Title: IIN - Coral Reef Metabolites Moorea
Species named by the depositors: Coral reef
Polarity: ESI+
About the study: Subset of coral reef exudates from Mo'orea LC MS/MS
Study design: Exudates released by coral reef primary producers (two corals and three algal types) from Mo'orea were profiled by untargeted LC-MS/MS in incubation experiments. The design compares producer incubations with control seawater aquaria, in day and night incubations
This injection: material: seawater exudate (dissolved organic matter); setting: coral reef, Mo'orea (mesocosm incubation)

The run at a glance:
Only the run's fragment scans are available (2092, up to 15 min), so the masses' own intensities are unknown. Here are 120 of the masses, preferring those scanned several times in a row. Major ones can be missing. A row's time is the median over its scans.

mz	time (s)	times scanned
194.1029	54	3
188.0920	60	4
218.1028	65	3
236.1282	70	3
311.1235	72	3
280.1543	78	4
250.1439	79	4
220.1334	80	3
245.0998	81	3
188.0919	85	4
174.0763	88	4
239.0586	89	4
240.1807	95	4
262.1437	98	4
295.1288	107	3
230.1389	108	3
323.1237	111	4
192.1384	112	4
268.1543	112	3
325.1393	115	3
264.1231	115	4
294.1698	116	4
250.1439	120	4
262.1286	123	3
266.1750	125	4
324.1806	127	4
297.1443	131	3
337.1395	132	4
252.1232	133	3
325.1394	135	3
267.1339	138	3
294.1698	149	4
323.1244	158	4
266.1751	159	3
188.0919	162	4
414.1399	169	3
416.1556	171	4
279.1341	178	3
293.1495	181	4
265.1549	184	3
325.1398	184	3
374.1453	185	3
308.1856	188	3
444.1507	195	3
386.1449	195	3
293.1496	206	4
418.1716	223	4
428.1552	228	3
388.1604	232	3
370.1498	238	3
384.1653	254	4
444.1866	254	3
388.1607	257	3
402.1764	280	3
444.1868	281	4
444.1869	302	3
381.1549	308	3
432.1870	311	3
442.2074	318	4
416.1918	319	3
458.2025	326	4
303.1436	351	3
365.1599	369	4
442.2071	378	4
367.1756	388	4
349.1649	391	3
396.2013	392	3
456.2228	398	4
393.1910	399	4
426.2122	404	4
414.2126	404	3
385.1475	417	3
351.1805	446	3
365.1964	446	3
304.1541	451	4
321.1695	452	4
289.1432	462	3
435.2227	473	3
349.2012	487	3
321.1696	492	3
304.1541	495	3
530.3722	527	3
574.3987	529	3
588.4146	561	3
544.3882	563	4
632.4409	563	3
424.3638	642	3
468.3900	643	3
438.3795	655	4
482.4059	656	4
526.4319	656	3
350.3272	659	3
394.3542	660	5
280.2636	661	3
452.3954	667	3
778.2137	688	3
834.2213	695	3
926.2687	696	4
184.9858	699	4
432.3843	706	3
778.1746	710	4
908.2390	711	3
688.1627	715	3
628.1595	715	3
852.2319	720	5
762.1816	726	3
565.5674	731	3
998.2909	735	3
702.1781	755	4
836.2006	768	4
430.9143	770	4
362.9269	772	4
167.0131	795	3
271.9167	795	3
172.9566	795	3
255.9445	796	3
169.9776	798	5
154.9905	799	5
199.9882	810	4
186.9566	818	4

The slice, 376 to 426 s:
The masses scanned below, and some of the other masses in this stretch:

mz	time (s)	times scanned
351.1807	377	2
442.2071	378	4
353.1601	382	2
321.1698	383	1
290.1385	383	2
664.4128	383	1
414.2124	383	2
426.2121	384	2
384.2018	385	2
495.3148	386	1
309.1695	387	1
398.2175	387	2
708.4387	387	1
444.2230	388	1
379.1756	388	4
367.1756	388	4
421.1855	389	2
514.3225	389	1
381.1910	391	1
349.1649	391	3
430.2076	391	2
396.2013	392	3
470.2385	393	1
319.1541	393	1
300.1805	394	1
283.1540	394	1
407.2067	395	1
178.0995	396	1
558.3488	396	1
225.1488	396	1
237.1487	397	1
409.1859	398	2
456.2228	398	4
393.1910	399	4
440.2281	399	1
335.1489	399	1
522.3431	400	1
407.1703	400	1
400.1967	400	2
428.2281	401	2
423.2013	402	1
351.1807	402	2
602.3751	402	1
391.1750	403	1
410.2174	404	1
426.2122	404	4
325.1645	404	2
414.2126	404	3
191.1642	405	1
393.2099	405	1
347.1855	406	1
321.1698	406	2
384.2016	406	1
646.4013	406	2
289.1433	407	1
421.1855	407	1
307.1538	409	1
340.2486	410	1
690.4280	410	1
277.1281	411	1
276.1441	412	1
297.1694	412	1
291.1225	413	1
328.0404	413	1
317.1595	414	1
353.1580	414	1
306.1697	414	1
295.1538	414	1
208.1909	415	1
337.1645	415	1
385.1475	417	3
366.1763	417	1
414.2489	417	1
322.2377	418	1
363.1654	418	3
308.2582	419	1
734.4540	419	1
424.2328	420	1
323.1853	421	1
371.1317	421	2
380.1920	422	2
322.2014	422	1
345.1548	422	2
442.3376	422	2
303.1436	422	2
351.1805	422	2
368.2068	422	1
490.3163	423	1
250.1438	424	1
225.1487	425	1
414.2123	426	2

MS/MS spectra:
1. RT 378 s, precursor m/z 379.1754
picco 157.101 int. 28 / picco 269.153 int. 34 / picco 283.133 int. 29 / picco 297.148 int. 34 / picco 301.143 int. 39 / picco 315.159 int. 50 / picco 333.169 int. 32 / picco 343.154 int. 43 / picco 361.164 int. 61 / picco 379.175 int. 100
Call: Composition C20H27O7+; not identified further.
Fragment ions: 157.101 = C12H13+; 269.153 = C18H21O2+ (loss of C2H6O5); 283.133 = C18H19O3+; 297.148 = C19H21O3+; 301.143 = C18H21O4+ (loss of C2H6O3); 315.159 = C19H23O4+ (loss of CH2O2 + H2O); 333.169 = C19H25O5+ (loss of CH2O2); 343.154 = C20H23O5+ (loss of 2 H2O); 361.164 = C20H25O6+ (loss of H2O); 379.175 = precursor

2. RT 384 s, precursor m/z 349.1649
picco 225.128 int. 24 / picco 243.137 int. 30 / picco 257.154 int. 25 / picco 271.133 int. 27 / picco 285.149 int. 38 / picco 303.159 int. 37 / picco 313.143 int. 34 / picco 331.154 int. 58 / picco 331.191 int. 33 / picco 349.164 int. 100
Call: Composition C19H25O6+; not identified further.
Fragment ions: 225.128 = C16H17O+ (loss of C3H8O5); 243.137 = C16H19O2+ (loss of C3H6O4); 257.154 = C17H21O2+ (loss of C2H4O4); 271.133 = C17H19O3+ (loss of C2H6O3); 285.149 = C18H21O3+ (loss of CH2O2 + H2O); 303.159 = C18H23O4+ (loss of CH2O2); 313.143 = C19H21O4+ (loss of 2 H2O); 331.154 = C19H23O5+ (loss of H2O); 349.164 = precursor

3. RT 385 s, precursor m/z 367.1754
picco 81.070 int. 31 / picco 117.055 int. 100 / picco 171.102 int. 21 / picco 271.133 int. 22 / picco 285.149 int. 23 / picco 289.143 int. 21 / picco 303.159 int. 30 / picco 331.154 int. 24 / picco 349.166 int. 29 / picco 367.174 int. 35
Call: Composition C19H27O7+; not identified further.
Fragment ions: 81.070 = C6H9+; 117.055 = C5H9O3+; 171.102 = C9H15O3+ (loss of C10H12O4); 271.133 = C17H19O3+; 285.149 = C18H21O3+; 289.143 = C17H21O4+ (loss of C2H6O3); 303.159 = C18H23O4+ (loss of CH2O2 + H2O); 331.154 = C19H23O5+ (loss of 2 H2O); 349.166 = C19H25O6+ (loss of H2O); 367.174 = precursor

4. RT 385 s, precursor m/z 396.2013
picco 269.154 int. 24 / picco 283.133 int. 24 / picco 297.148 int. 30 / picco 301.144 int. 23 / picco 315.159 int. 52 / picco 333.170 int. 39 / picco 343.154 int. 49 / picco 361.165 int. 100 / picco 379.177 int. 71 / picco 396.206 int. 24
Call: Likely formula C20H26O7 ([M+NH4]+, ion C20H30NO7+).
Fragment ions: 269.154 = C18H21O2+; 283.133 = C18H19O3+; 297.148 = C19H21O3+; 301.144 = C18H21O4+; 315.159 = C19H23O4+; 333.170 = C19H25O5+ (loss of CH5NO2); 343.154 = C20H23O5+ (loss of 2 H2O + NH3); 361.165 = C20H25O6+ (loss of H2O + NH3); 379.177 = C20H27O7+ (loss of NH3); 396.206 = precursor

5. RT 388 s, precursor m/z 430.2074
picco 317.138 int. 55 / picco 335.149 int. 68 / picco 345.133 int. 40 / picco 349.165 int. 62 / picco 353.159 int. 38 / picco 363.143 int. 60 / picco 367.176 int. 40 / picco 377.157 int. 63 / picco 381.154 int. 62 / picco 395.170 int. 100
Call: Composition C20H32NO9+; not identified further.
Fragment ions: 317.138 = C18H21O5+; 335.149 = C18H23O6+; 345.133 = C19H21O6+; 349.165 = C19H25O6+; 353.159 = C18H25O7+ (loss of C2H7NO2); 363.143 = C19H23O7+; 367.176 = C19H27O7+ (loss of CH5NO2); 381.154 = C19H25O8+; 395.170 = C20H27O8+ (loss of H2O + NH3)

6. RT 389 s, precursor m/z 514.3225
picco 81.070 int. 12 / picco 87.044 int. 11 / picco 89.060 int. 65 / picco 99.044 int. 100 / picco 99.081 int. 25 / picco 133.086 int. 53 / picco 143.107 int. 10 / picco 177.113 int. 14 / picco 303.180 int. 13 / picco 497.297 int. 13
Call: Likely formula C23H44O11 ([M+NH4]+, ion C23H48NO11+).
Fragment ions: 81.070 = C6H9+; 87.044 = C4H7O2+; 89.060 = C4H9O2+; 99.044 = C5H7O2+; 99.081 = C6H11O+; 133.086 = C6H13O3+; 143.107 = C8H15O2+; 177.113 = C8H17O4+; 497.297 = C23H45O11+ (loss of NH3)

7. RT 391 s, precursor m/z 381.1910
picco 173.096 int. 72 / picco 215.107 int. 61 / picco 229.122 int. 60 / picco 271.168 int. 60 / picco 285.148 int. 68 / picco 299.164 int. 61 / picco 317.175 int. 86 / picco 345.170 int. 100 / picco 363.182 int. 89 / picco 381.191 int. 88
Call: Best ion formula, uncertain: C20H29O7+.
Fragment ions: 173.096 = C12H13O+; 215.107 = C14H15O2+ (loss of C6H14O5); 229.122 = C15H17O2+ (loss of C5H12O5); 285.148 = C18H21O3+; 299.164 = C19H23O3+; 317.175 = C19H25O4+ (loss of CH2O2 + H2O); 345.170 = C20H25O5+ (loss of 2 H2O); 381.191 = precursor

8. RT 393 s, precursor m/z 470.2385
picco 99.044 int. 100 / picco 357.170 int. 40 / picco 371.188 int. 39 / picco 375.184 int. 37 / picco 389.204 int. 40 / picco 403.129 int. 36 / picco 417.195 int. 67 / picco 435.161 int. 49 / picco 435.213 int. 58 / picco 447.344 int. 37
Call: Composition C23H36NO9+; not identified further.
Fragment ions: 99.044 = C5H7O2+; 357.170 = C21H25O5+; 389.204 = C18H31NO8+•

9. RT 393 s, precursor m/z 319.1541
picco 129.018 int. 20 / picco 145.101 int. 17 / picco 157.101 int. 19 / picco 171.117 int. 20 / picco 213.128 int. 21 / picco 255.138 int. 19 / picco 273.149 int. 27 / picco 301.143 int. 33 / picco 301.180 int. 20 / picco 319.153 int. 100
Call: Composition C18H23O5+; not identified further.
Fragment ions: 129.018 = C5H5O4+ (loss of C13H18O); 145.101 = C11H13+ (loss of C7H10O5); 157.101 = C12H13+ (loss of C6H10O5); 171.117 = C13H15+ (loss of C5H8O5); 213.128 = C15H17O+ (loss of C3H6O4); 255.138 = C17H19O2+ (loss of CH2O2 + H2O); 273.149 = C17H21O3+ (loss of CH2O2); 301.143 = C18H21O4+ (loss of H2O); 319.153 = precursor

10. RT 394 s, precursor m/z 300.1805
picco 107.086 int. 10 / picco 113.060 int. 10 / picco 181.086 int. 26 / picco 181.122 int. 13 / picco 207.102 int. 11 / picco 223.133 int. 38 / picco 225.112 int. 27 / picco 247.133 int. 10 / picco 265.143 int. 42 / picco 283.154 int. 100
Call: Likely formula C15H22O5 ([M+NH4]+, ion C15H26NO5+).
Fragment ions: 107.086 = C8H11+ (loss of C7H15NO5); 113.060 = C6H9O2+ (loss of C9H17NO3); 181.086 = C10H13O3+ (loss of C5H13NO2); 181.122 = C11H17O2+ (loss of C4H9NO3); 207.102 = C12H15O3+; 223.133 = C13H19O3+ (loss of C2H7NO2); 225.112 = C12H17O4+ (loss of C3H9NO); 247.133 = C15H19O3+ (loss of 2 H2O + NH3); 265.143 = C15H21O4+ (loss of H2O + NH3); 283.154 = C15H23O5+ (loss of NH3)

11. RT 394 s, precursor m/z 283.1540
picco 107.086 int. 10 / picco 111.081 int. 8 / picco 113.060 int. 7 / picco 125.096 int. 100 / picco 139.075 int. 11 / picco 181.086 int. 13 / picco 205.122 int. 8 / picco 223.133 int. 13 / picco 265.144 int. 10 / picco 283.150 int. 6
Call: Comes out with scan 10, and the two masses fit one molecule, C15H22O5, as [M+NH4]+ there and [M+H]+ here. So this ion is probably C15H23O5+.
Fragment ions: 107.086 = C8H11+ (loss of C7H12O5); 111.081 = C7H11O+ (loss of C8H12O4); 113.060 = C6H9O2+ (loss of C9H14O3); 125.096 = C8H13O+ (loss of C7H10O4); 139.075 = C8H11O2+ (loss of C7H12O3); 181.086 = C10H13O3+ (loss of C5H10O2); 205.122 = C13H17O2+ (loss of C2H6O3); 223.133 = C13H19O3+ (loss of C2H4O2); 265.144 = C15H21O4+ (loss of H2O)

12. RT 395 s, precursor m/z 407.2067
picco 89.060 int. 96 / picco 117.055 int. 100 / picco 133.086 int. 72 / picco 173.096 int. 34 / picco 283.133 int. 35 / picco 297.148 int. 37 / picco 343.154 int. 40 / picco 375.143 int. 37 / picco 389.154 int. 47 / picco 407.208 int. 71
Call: Likely formula C22H30O7 ([M+H]+, ion C22H31O7+).
Fragment ions: 89.060 = C4H9O2+; 117.055 = C5H9O3+; 133.086 = C6H13O3+; 173.096 = C12H13O+; 297.148 = C19H21O3+; 343.154 = C20H23O5+; 407.208 = precursor

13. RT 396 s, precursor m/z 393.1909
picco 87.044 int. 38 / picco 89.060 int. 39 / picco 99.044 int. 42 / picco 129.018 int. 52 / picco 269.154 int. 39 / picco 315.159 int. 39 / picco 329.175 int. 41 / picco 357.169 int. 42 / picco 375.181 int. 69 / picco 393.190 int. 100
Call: Composition C21H29O7+; not identified further. Class: Prenol lipids.
Fragment ions: 87.044 = C4H7O2+; 89.060 = C4H9O2+; 99.044 = C5H7O2+; 129.018 = C5H5O4+; 269.154 = C18H21O2+ (loss of C3H8O5); 315.159 = C19H23O4+ (loss of C2H6O3); 329.175 = C20H25O4+ (loss of CH2O2 + H2O); 357.169 = C21H25O5+ (loss of 2 H2O); 375.181 = C21H27O6+ (loss of H2O); 393.190 = precursor

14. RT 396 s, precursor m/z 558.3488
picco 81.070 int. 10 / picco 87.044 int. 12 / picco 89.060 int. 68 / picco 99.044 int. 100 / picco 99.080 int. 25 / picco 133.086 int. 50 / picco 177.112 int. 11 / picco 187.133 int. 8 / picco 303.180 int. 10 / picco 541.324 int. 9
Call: Likely formula C25H48O12 ([M+NH4]+, ion C25H52NO12+).
Fragment ions: 81.070 = C6H9+; 87.044 = C4H7O2+; 89.060 = C4H9O2+; 99.044 = C5H7O2+; 99.080 = C6H11O+; 133.086 = C6H13O3+; 177.112 = C8H17O4+; 187.133 = C10H19O3+; 303.180 = C15H27O6+; 541.324 = C25H49O12+ (loss of NH3)

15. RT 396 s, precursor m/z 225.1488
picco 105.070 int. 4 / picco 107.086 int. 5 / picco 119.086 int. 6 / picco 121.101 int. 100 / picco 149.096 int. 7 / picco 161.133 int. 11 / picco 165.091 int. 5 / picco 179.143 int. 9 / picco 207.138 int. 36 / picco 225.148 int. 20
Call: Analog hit: 2-Methyl-3-methoxy-4-phenylbutyric acid | COC(Cc1ccccc1)C(C)C(=O)O | [M+H]+ | delta +16.0313 | +CH4. Ion C13H21O3+, neutral C13H20O3. The link is tentative.
Fragment ions: 105.070 = C8H9+ (loss of C5H12O3); 107.086 = C8H11+ (loss of C5H10O3); 119.086 = C9H11+ (loss of C4H10O3); 121.101 = C9H13+ (loss of C4H8O3); 149.096 = C10H13O+ (loss of C3H8O2); 161.133 = C12H17+ (loss of CH2O2 + H2O); 165.091 = C10H13O2+ (loss of C3H8O); 179.143 = C12H19O+ (loss of CH2O2); 207.138 = C13H19O2+ (loss of H2O); 225.148 = precursor

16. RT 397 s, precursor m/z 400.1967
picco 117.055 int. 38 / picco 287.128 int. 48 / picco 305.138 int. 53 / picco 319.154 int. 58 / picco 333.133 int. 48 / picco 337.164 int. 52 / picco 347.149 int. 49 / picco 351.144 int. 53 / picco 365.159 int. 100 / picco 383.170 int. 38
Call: Likely formula C19H26O8 ([M+NH4]+, ion C19H30NO8+).
Fragment ions: 117.055 = C5H9O3+; 287.128 = C17H19O4+; 305.138 = C17H21O5+; 319.154 = C18H23O5+; 333.133 = C18H21O6+; 337.164 = C18H25O6+ (loss of CH5NO2); 347.149 = C19H23O6+ (loss of 2 H2O + NH3); 351.144 = C18H23O7+; 365.159 = C19H25O7+ (loss of H2O + NH3); 383.170 = C19H27O8+ (loss of NH3)

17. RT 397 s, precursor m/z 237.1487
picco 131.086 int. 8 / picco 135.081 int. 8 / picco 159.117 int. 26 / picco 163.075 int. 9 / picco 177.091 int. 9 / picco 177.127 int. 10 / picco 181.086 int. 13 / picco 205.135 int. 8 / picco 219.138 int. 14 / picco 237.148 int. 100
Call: Likely formula C14H20O3 ([M+H]+, ion C14H21O3+).
Fragment ions: 131.086 = C10H11+ (loss of C4H10O3); 135.081 = C9H11O+ (loss of C5H10O2); 159.117 = C12H15+ (loss of C2H6O3); 163.075 = C10H11O2+ (loss of C4H10O); 177.091 = C11H13O2+ (loss of C3H8O); 181.086 = C10H13O3+ (loss of C4H8); 219.138 = C14H19O2+ (loss of H2O); 237.148 = precursor

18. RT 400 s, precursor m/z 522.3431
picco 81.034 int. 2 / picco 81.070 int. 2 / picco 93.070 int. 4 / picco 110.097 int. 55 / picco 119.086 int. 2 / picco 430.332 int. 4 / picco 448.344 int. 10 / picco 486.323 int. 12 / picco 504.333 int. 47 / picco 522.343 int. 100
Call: Composition C29H48NO7+; not identified further.
Fragment ions: 81.034 = C5H5O+; 81.070 = C6H9+; 93.070 = C7H9+; 110.097 = C7H12N+; 119.086 = C9H11+; 430.332 = C27H44NO3+ (loss of C2H4O4); 448.344 = C27H46NO4+ (loss of C2H2O3); 486.323 = C29H44NO5+ (loss of 2 H2O); 504.333 = C29H46NO6+ (loss of H2O); 522.343 = precursor

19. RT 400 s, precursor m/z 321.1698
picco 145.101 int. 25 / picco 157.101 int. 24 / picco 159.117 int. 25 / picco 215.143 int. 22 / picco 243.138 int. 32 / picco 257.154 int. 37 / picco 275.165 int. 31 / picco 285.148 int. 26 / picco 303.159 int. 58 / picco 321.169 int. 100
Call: Composition C18H25O5+; not identified further.
Fragment ions: 145.101 = C11H13+ (loss of C7H12O5); 157.101 = C12H13+ (loss of C6H12O5); 159.117 = C12H15+ (loss of C6H10O5); 215.143 = C15H19O+ (loss of C3H6O4); 243.138 = C16H19O2+ (loss of C2H6O3); 257.154 = C17H21O2+ (loss of CH2O2 + H2O); 275.165 = C17H23O3+ (loss of CH2O2); 285.148 = C18H21O3+ (loss of 2 H2O); 303.159 = C18H23O4+ (loss of H2O); 321.169 = precursor

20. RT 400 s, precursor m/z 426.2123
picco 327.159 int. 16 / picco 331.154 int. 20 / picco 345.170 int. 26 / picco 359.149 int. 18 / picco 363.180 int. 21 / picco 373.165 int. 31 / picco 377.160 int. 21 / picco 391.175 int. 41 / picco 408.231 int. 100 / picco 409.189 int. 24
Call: Likely formula C21H28O8 ([M+NH4]+, ion C21H32NO8+).
Fragment ions: 327.159 = C20H23O4+; 331.154 = C19H23O5+; 345.170 = C20H25O5+; 359.149 = C20H23O6+; 363.180 = C20H27O6+ (loss of CH5NO2); 373.165 = C21H25O6+ (loss of 2 H2O + NH3); 377.160 = C20H25O7+; 391.175 = C21H27O7+ (loss of H2O + NH3)

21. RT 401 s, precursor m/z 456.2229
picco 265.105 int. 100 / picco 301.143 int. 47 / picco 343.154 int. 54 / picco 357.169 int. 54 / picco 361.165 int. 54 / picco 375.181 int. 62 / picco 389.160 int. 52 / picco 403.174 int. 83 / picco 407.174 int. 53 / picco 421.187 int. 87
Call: Composition C22H34NO9+; not identified further.
Fragment ions: 343.154 = C20H23O5+; 357.169 = C21H25O5+; 361.165 = C20H25O6+; 375.181 = C21H27O6+; 389.160 = C21H25O7+; 403.174 = C22H27O7+ (loss of 2 H2O + NH3); 421.187 = C22H29O8+ (loss of H2O + NH3)

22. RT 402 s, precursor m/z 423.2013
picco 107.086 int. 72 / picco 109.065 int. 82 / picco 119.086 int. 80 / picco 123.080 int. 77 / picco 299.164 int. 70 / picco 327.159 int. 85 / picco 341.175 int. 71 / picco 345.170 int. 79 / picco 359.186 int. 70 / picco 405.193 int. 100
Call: Composition C22H31O8+; not identified further.
Fragment ions: 107.086 = C8H11+; 109.065 = C7H9O+; 119.086 = C9H11+; 123.080 = C8H11O+; 299.164 = C19H23O3+ (loss of C3H8O5); 327.159 = C20H23O4+; 341.175 = C21H25O4+; 345.170 = C20H25O5+ (loss of C2H6O3); 359.186 = C21H27O5+ (loss of CH2O2 + H2O); 405.193 = C22H29O7+ (loss of H2O)

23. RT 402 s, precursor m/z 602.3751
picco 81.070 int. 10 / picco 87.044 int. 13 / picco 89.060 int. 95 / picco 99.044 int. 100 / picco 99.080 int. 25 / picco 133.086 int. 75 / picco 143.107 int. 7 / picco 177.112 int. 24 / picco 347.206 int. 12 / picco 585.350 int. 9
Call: Likely formula C27H52O13 ([M+NH4]+, ion C27H56NO13+).
Fragment ions: 81.070 = C6H9+; 87.044 = C4H7O2+; 89.060 = C4H9O2+; 99.044 = C5H7O2+; 99.080 = C6H11O+; 133.086 = C6H13O3+; 143.107 = C8H15O2+; 177.112 = C8H17O4+; 585.350 = C27H53O13+ (loss of NH3)

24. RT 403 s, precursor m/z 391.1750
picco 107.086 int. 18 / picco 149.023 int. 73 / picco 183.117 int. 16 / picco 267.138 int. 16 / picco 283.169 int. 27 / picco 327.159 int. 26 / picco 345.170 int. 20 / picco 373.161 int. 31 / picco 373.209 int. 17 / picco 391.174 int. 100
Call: Comes out with scan 20, and together they fit one molecule, C21H28O8, as [M+NH4]+ there and [M+H-H2O]+ here. The ion is then C21H27O7+.
Fragment ions: 107.086 = C8H11+; 149.023 = C8H5O3+; 183.117 = C14H15+; 267.138 = C18H19O2+ (loss of C3H8O5); 283.169 = C19H23O2+ (loss of C2H4O5); 327.159 = C20H23O4+ (loss of CH2O2 + H2O); 345.170 = C20H25O5+ (loss of CH2O2); 391.174 = precursor

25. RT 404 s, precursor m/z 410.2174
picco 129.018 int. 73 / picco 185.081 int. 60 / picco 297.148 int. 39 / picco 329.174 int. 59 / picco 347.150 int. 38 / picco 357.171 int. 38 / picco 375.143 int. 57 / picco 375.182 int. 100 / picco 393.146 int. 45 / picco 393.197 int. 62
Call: No annotation.

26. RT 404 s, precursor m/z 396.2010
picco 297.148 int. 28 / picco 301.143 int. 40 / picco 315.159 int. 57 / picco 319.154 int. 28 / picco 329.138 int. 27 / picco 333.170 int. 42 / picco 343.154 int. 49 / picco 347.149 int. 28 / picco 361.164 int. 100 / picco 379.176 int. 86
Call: Likely formula C20H26O7 ([M+NH4]+, ion C20H30NO7+).
Fragment ions: 297.148 = C19H21O3+; 301.143 = C18H21O4+; 315.159 = C19H23O4+; 319.154 = C18H23O5+ (loss of C2H7NO2); 329.138 = C19H21O5+; 333.170 = C19H25O5+ (loss of CH5NO2); 343.154 = C20H23O5+ (loss of 2 H2O + NH3); 347.149 = C19H23O6+; 361.164 = C20H25O6+ (loss of H2O + NH3); 379.176 = C20H27O7+ (loss of NH3)

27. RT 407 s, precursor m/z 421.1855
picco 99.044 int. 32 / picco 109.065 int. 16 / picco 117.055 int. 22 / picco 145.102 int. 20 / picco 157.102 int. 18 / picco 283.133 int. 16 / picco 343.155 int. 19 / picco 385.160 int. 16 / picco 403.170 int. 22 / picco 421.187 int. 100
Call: Best ion formula, uncertain: C22H29O8+.
Fragment ions: 99.044 = C5H7O2+; 109.065 = C7H9O+; 117.055 = C5H9O3+; 145.102 = C11H13+; 157.102 = C12H13+; 283.133 = C18H19O3+ (loss of C4H10O5); 343.155 = C20H23O5+ (loss of C2H6O3); 421.187 = precursor

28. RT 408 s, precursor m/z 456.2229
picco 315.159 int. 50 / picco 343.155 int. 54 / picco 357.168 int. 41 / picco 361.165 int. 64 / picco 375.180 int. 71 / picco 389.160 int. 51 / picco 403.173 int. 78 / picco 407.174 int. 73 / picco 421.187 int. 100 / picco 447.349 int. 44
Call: Best ion formula, uncertain: C22H34NO9+.
Fragment ions: 315.159 = C19H23O4+; 343.155 = C20H23O5+; 361.165 = C20H25O6+; 375.180 = C21H27O6+; 389.160 = C21H25O7+; 421.187 = C22H29O8+ (loss of H2O + NH3)

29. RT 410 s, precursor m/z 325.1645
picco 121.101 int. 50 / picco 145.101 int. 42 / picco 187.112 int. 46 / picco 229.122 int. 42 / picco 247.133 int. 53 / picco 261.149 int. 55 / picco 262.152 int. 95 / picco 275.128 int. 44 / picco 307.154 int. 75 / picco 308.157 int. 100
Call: Precursor loses H2O to 307.154, CH2O2 + H2O to 261.149, C6H12O6 to 145.101. Fragments with one fitting formula: 145.101 C11H13+, 121.101 C9H13+.

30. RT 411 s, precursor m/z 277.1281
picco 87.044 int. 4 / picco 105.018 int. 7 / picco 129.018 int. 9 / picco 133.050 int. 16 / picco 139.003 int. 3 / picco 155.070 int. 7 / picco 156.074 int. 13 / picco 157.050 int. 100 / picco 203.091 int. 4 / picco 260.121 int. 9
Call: Best ion formula, uncertain: C12H21O7+. This ion alone may not settle the call.
Fragment ions: 105.018 = C3H5O4+ (loss of C9H16O3); 129.018 = C5H5O4+ (loss of C7H16O3); 133.050 = C5H9O4+ (loss of C7H12O3); 155.070 = C8H11O3+ (loss of C4H10O4); 157.050 = C7H9O4+ (loss of C5H12O3)

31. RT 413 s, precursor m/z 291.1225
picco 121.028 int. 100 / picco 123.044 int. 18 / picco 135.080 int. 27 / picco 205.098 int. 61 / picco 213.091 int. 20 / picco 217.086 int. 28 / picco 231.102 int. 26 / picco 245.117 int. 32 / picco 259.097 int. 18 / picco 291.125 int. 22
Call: Likely formula C16H18O5 ([M+H]+, ion C16H19O5+).
Fragment ions: 121.028 = C7H5O2+ (loss of C9H14O3); 123.044 = C7H7O2+ (loss of C9H12O3); 135.080 = C9H11O+ (loss of C7H8O4); 213.091 = C14H13O2+ (loss of C2H6O3); 217.086 = C13H13O3+ (loss of C3H6O2); 231.102 = C14H15O3+ (loss of C2H4O2); 245.117 = C15H17O3+ (loss of CH2O2); 259.097 = C15H15O4+ (loss of CH4O); 291.125 = precursor

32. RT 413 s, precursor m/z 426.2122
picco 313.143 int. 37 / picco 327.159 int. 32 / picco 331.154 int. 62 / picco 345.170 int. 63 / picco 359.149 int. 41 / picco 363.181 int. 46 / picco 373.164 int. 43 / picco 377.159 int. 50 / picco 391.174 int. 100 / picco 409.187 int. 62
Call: Likely formula C21H28O8 ([M+NH4]+, ion C21H32NO8+).
Fragment ions: 313.143 = C19H21O4+; 327.159 = C20H23O4+; 331.154 = C19H23O5+; 345.170 = C20H25O5+; 359.149 = C20H23O6+; 363.181 = C20H27O6+ (loss of CH5NO2); 373.164 = C21H25O6+ (loss of 2 H2O + NH3); 377.159 = C20H25O7+; 391.174 = C21H27O7+ (loss of H2O + NH3); 409.187 = C21H29O8+ (loss of NH3)

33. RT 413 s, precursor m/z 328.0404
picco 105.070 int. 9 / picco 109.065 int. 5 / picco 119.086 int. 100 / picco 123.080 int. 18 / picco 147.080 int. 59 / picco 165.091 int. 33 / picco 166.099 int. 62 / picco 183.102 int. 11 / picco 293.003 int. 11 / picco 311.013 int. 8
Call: Precursor loses H2O + NH3 to 293.003. Fragments with one fitting formula: 123.080 C8H11O+, 119.086 C9H11+, 105.070 C8H9+. Candidate ion formulas, none certain: C14H15ClNO4S+ 0.10.

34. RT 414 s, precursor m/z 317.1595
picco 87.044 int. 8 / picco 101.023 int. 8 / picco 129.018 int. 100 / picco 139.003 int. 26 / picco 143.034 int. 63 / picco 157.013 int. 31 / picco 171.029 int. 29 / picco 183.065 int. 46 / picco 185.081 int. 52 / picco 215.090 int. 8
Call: Likely formula C15H24O7 ([M+H]+, ion C15H25O7+).
Fragment ions: 87.044 = C4H7O2+; 101.023 = C4H5O3+; 129.018 = C5H5O4+ (loss of C10H20O3); 143.034 = C6H7O4+ (loss of C9H18O3); 157.013 = C6H5O5+ (loss of C9H20O2); 171.029 = C7H7O5+ (loss of C8H18O2); 183.065 = C9H11O4+ (loss of C6H14O3); 185.081 = C9H13O4+ (loss of C6H12O3)

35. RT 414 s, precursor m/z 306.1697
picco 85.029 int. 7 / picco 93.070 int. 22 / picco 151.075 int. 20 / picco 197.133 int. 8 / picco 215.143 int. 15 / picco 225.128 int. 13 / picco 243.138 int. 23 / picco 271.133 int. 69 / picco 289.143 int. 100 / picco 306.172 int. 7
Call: Likely formula C17H20O4 ([M+NH4]+, ion C17H24NO4+).
Fragment ions: 85.029 = C4H5O2+; 93.070 = C7H9+; 151.075 = C9H11O2+ (loss of C8H13NO2); 197.133 = C15H17+ (loss of C2H7NO4); 215.143 = C15H19O+ (loss of C2H5NO3); 225.128 = C16H17O+; 243.138 = C16H19O2+ (loss of CH5NO2); 271.133 = C17H19O3+ (loss of H2O + NH3); 289.143 = C17H21O4+ (loss of NH3); 306.172 = precursor

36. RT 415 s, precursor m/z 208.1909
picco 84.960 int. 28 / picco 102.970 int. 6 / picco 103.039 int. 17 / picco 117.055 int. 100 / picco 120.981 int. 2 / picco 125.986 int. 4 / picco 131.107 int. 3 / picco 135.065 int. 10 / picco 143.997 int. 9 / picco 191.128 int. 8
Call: Best ion formula, uncertain: C10H26NO3+. A better scan would help confirm this. Some main peaks are unassigned, so the spectrum may be mixed.

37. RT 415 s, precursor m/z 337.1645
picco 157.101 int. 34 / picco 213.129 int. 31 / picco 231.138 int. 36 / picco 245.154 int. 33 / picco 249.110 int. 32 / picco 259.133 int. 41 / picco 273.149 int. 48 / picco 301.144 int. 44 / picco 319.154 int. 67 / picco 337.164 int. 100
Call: Composition C18H25O6+; not identified further.
Fragment ions: 157.101 = C12H13+ (loss of C6H12O6); 213.129 = C15H17O+ (loss of C3H8O5); 231.138 = C15H19O2+ (loss of C3H6O4); 245.154 = C16H21O2+ (loss of C2H4O4); 259.133 = C16H19O3+ (loss of C2H6O3); 273.149 = C17H21O3+ (loss of CH2O2 + H2O); 301.144 = C18H21O4+ (loss of 2 H2O); 319.154 = C18H23O5+ (loss of H2O); 337.164 = precursor

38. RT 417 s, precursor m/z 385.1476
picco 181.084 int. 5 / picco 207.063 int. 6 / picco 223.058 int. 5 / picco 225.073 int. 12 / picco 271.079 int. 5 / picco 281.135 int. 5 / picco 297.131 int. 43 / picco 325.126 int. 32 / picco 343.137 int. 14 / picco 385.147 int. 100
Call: Likely formula C16H26O9 ([M+Na]+, ion C16H26NaO9+).
Fragment ions: 181.084 = C8H14NaO3+; 207.063 = C9H12NaO4+ (loss of C7H14O5); 223.058 = C9H12NaO5+ (loss of C7H14O4); 225.073 = C9H14NaO5+ (loss of C7H12O4); 271.079 = C10H16NaO7+ (loss of C6H10O2); 297.131 = C13H22NaO6+ (loss of C3H4O3); 325.126 = C14H22NaO7+ (loss of C2H4O2); 343.137 = C14H24NaO8+ (loss of C2H2O); 385.147 = precursor

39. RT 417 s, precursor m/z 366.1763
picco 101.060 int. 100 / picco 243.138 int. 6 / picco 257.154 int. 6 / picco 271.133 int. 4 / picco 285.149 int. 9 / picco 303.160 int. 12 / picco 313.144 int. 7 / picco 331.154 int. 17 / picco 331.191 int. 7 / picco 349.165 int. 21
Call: Best ion formula, uncertain: C15H28NO9+.
Fragment ions: 101.060 = C5H9O2+

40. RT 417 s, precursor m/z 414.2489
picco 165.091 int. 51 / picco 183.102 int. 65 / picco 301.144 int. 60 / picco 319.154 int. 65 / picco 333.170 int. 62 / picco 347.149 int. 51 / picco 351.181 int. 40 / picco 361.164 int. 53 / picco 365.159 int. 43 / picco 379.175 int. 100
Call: Likely formula C21H32O7 ([M+NH4]+, ion C21H36NO7+).
Fragment ions: 165.091 = C10H13O2+; 183.102 = C10H15O3+; 301.144 = C18H21O4+; 319.154 = C18H23O5+; 333.170 = C19H25O5+; 351.181 = C19H27O6+

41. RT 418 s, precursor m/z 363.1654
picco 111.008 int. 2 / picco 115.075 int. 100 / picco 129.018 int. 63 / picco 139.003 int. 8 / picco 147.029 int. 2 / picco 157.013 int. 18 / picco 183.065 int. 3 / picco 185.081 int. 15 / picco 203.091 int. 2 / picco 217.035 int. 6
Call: Comes out with scan 38, and together they fit one molecule, C16H26O9, as [M+Na]+ there and [M+H]+ here. The ion is then C16H27O9+.
Fragment ions: 115.075 = C6H11O2+; 129.018 = C5H5O4+; 157.013 = C6H5O5+; 185.081 = C9H13O4+ (loss of C7H14O5); 217.035 = C8H9O7+ (loss of C8H18O2)

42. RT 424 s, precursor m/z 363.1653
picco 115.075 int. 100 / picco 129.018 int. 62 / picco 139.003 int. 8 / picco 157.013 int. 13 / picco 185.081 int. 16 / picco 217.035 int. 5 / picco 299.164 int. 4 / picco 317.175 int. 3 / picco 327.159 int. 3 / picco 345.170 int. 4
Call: Elutes with scan 38, and the two masses fit one molecule, C16H26O9, as [M+Na]+ there and [M+H]+ here. So this ion is probably C16H27O9+.
Fragment ions: 115.075 = C6H11O2+; 129.018 = C5H5O4+; 157.013 = C6H5O5+; 185.081 = C9H13O4+ (loss of C7H14O5); 217.035 = C8H9O7+ (loss of C8H18O2)

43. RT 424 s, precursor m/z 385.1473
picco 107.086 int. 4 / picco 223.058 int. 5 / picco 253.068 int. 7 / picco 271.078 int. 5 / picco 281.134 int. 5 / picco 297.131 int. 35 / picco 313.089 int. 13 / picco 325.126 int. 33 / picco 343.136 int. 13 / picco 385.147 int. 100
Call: Likely formula C16H26O9 ([M+Na]+, ion C16H26NaO9+). Class: Carboxylic acids and derivatives. A better scan would help confirm this.
Fragment ions: 107.086 = C8H11+; 223.058 = C9H12NaO5+ (loss of C7H14O4); 253.068 = C10H14NaO6+ (loss of C6H12O3); 297.131 = C13H22NaO6+ (loss of C3H4O3); 313.089 = C12H18NaO8+ (loss of C4H8O); 325.126 = C14H22NaO7+ (loss of C2H4O2); 343.136 = C14H24NaO8+ (loss of C2H2O); 385.147 = precursor

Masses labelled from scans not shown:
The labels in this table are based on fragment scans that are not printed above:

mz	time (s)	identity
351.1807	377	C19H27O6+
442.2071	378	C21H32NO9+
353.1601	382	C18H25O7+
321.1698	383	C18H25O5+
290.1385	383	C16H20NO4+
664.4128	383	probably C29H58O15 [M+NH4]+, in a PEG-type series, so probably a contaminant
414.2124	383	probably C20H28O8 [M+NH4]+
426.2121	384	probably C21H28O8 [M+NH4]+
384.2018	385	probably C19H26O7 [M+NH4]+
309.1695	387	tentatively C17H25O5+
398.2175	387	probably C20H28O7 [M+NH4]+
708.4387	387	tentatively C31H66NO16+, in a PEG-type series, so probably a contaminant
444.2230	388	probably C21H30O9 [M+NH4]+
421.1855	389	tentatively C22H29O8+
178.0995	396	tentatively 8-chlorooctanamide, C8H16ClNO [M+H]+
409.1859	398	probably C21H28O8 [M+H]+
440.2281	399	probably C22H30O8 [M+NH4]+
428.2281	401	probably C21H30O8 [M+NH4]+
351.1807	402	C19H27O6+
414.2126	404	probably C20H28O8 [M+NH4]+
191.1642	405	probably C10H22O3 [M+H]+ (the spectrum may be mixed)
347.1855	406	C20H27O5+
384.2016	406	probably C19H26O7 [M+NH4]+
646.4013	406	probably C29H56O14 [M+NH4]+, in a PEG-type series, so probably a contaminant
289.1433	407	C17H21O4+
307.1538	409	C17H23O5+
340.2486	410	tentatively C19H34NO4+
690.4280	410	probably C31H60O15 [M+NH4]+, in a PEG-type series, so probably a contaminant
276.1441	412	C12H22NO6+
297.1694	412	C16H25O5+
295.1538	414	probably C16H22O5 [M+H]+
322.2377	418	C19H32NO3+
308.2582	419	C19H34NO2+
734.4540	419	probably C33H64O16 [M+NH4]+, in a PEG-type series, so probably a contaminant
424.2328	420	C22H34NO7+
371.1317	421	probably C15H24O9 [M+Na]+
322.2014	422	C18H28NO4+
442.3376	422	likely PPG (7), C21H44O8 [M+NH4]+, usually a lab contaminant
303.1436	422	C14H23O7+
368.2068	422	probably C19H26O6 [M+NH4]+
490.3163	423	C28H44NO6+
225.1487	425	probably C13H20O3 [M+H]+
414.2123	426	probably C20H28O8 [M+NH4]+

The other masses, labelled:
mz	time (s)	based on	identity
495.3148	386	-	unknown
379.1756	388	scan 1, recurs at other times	C20H27O7+ (perhaps background, or a peak's tail)
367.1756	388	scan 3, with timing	probably [M+H]+ of the molecule that gives 384.2018 (C19H26O7)
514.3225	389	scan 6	probably C23H44O11 [M+NH4]+, in a PEG-type series, so probably a contaminant
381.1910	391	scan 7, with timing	probably [M+H]+ of the molecule that gives 398.2175 (C20H28O7)
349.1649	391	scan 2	C19H25O6+
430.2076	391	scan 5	C20H32NO9+
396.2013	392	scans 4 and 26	probably C20H26O7 [M+NH4]+
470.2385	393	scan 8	C23H36NO9+
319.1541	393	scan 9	C18H23O5+
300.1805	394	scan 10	probably C15H22O5 [M+NH4]+
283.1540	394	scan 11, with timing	probably [M+H]+ of the molecule that gives 300.1805 (C15H22O5)
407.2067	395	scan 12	probably C22H30O7 [M+H]+
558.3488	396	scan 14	probably C25H48O12 [M+NH4]+, in a PEG-type series, so probably a contaminant
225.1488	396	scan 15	probably C13H20O3 [M+H]+
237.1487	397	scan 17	probably C14H20O3 [M+H]+
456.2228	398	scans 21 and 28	C22H34NO9+
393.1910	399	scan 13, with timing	probably [M+H-H2O]+ of the molecule that gives 428.2281 (C21H30O8)
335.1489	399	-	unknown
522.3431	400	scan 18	C29H48NO7+
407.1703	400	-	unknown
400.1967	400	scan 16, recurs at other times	probably C19H26O8 [M+NH4]+ (perhaps background, or a peak's tail)
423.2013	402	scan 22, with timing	probably [M+H]+ of the molecule that gives 440.2281 (C22H30O8)
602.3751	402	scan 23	probably C27H52O13 [M+NH4]+, in a PEG-type series, so probably a contaminant
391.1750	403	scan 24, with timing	probably [M+H-H2O]+ of the molecule that gives 426.2122 (C21H28O8)
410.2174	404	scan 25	unknown
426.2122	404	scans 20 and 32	probably C21H28O8 [M+NH4]+
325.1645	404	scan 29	unknown
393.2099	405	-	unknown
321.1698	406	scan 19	C18H25O5+
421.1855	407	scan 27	tentatively C22H29O8+
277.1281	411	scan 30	tentatively C12H21O7+
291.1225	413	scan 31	probably C16H18O5 [M+H]+
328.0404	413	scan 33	unknown
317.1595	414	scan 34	probably C15H24O7 [M+H]+
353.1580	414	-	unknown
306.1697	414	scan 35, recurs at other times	probably C17H20O4 [M+NH4]+ (perhaps background, or a peak's tail)
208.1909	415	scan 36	tentatively C10H26NO3+ (the spectrum may be mixed)
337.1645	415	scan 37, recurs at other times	C18H25O6+ (perhaps background, or a peak's tail)
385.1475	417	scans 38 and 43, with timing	probably [M+Na]+ of the molecule that gives 363.1654 (C16H26O9)
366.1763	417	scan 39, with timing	probably [M+NH4]+ of the molecule that gives 371.1317 (C15H24O9)
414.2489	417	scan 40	probably C21H32O7 [M+NH4]+
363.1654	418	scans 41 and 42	probably C16H26O9 [M+H]+
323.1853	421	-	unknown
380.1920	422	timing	probably [M+NH4]+ of the molecule that gives 363.1654 (C16H26O9)
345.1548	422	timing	probably [M+H-H2O]+ of the molecule that gives 363.1654 (C16H26O9)
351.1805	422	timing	probably [M+H]+ of the molecule that gives 368.2068 (C19H26O6)
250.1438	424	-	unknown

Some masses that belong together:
- At 385 s, 2 masses probably come from one molecule, C19H26O7: 384.2018 [M+NH4]+ and 367.1756 [M+H]+.
- At 387 s, 2 masses probably come from one molecule, C20H28O7: 398.2175 [M+NH4]+ and 381.1910 [M+H]+.
- At 394 s, 2 masses probably come from one molecule, C15H22O5: 300.1805 [M+NH4]+ and 283.1540 [M+H]+.
- At 399 s, 2 masses probably come from one molecule, C22H30O8: 440.2281 [M+NH4]+ and 423.2013 [M+H]+.
- At 401 s, 2 masses probably come from one molecule, C21H30O8: 428.2281 [M+NH4]+ and 393.1910 [M+H-H2O]+.
- At 404 s, 2 masses probably come from one molecule, C21H28O8: 426.2122 [M+NH4]+ and 391.1750 [M+H-H2O]+.
- At 418 s, 4 masses probably come from one molecule, C16H26O9: 363.1654 [M+H]+, 385.1475 [M+Na]+, 380.1920 [M+NH4]+ and 345.1548 [M+H-H2O]+.
- At 421 s, 2 masses probably come from one molecule, C15H24O9: 371.1317 [M+Na]+ and 366.1763 [M+NH4]+.
- At 422 s, 2 masses probably come from one molecule, C19H26O6: 368.2068 [M+NH4]+ and 351.1805 [M+H]+.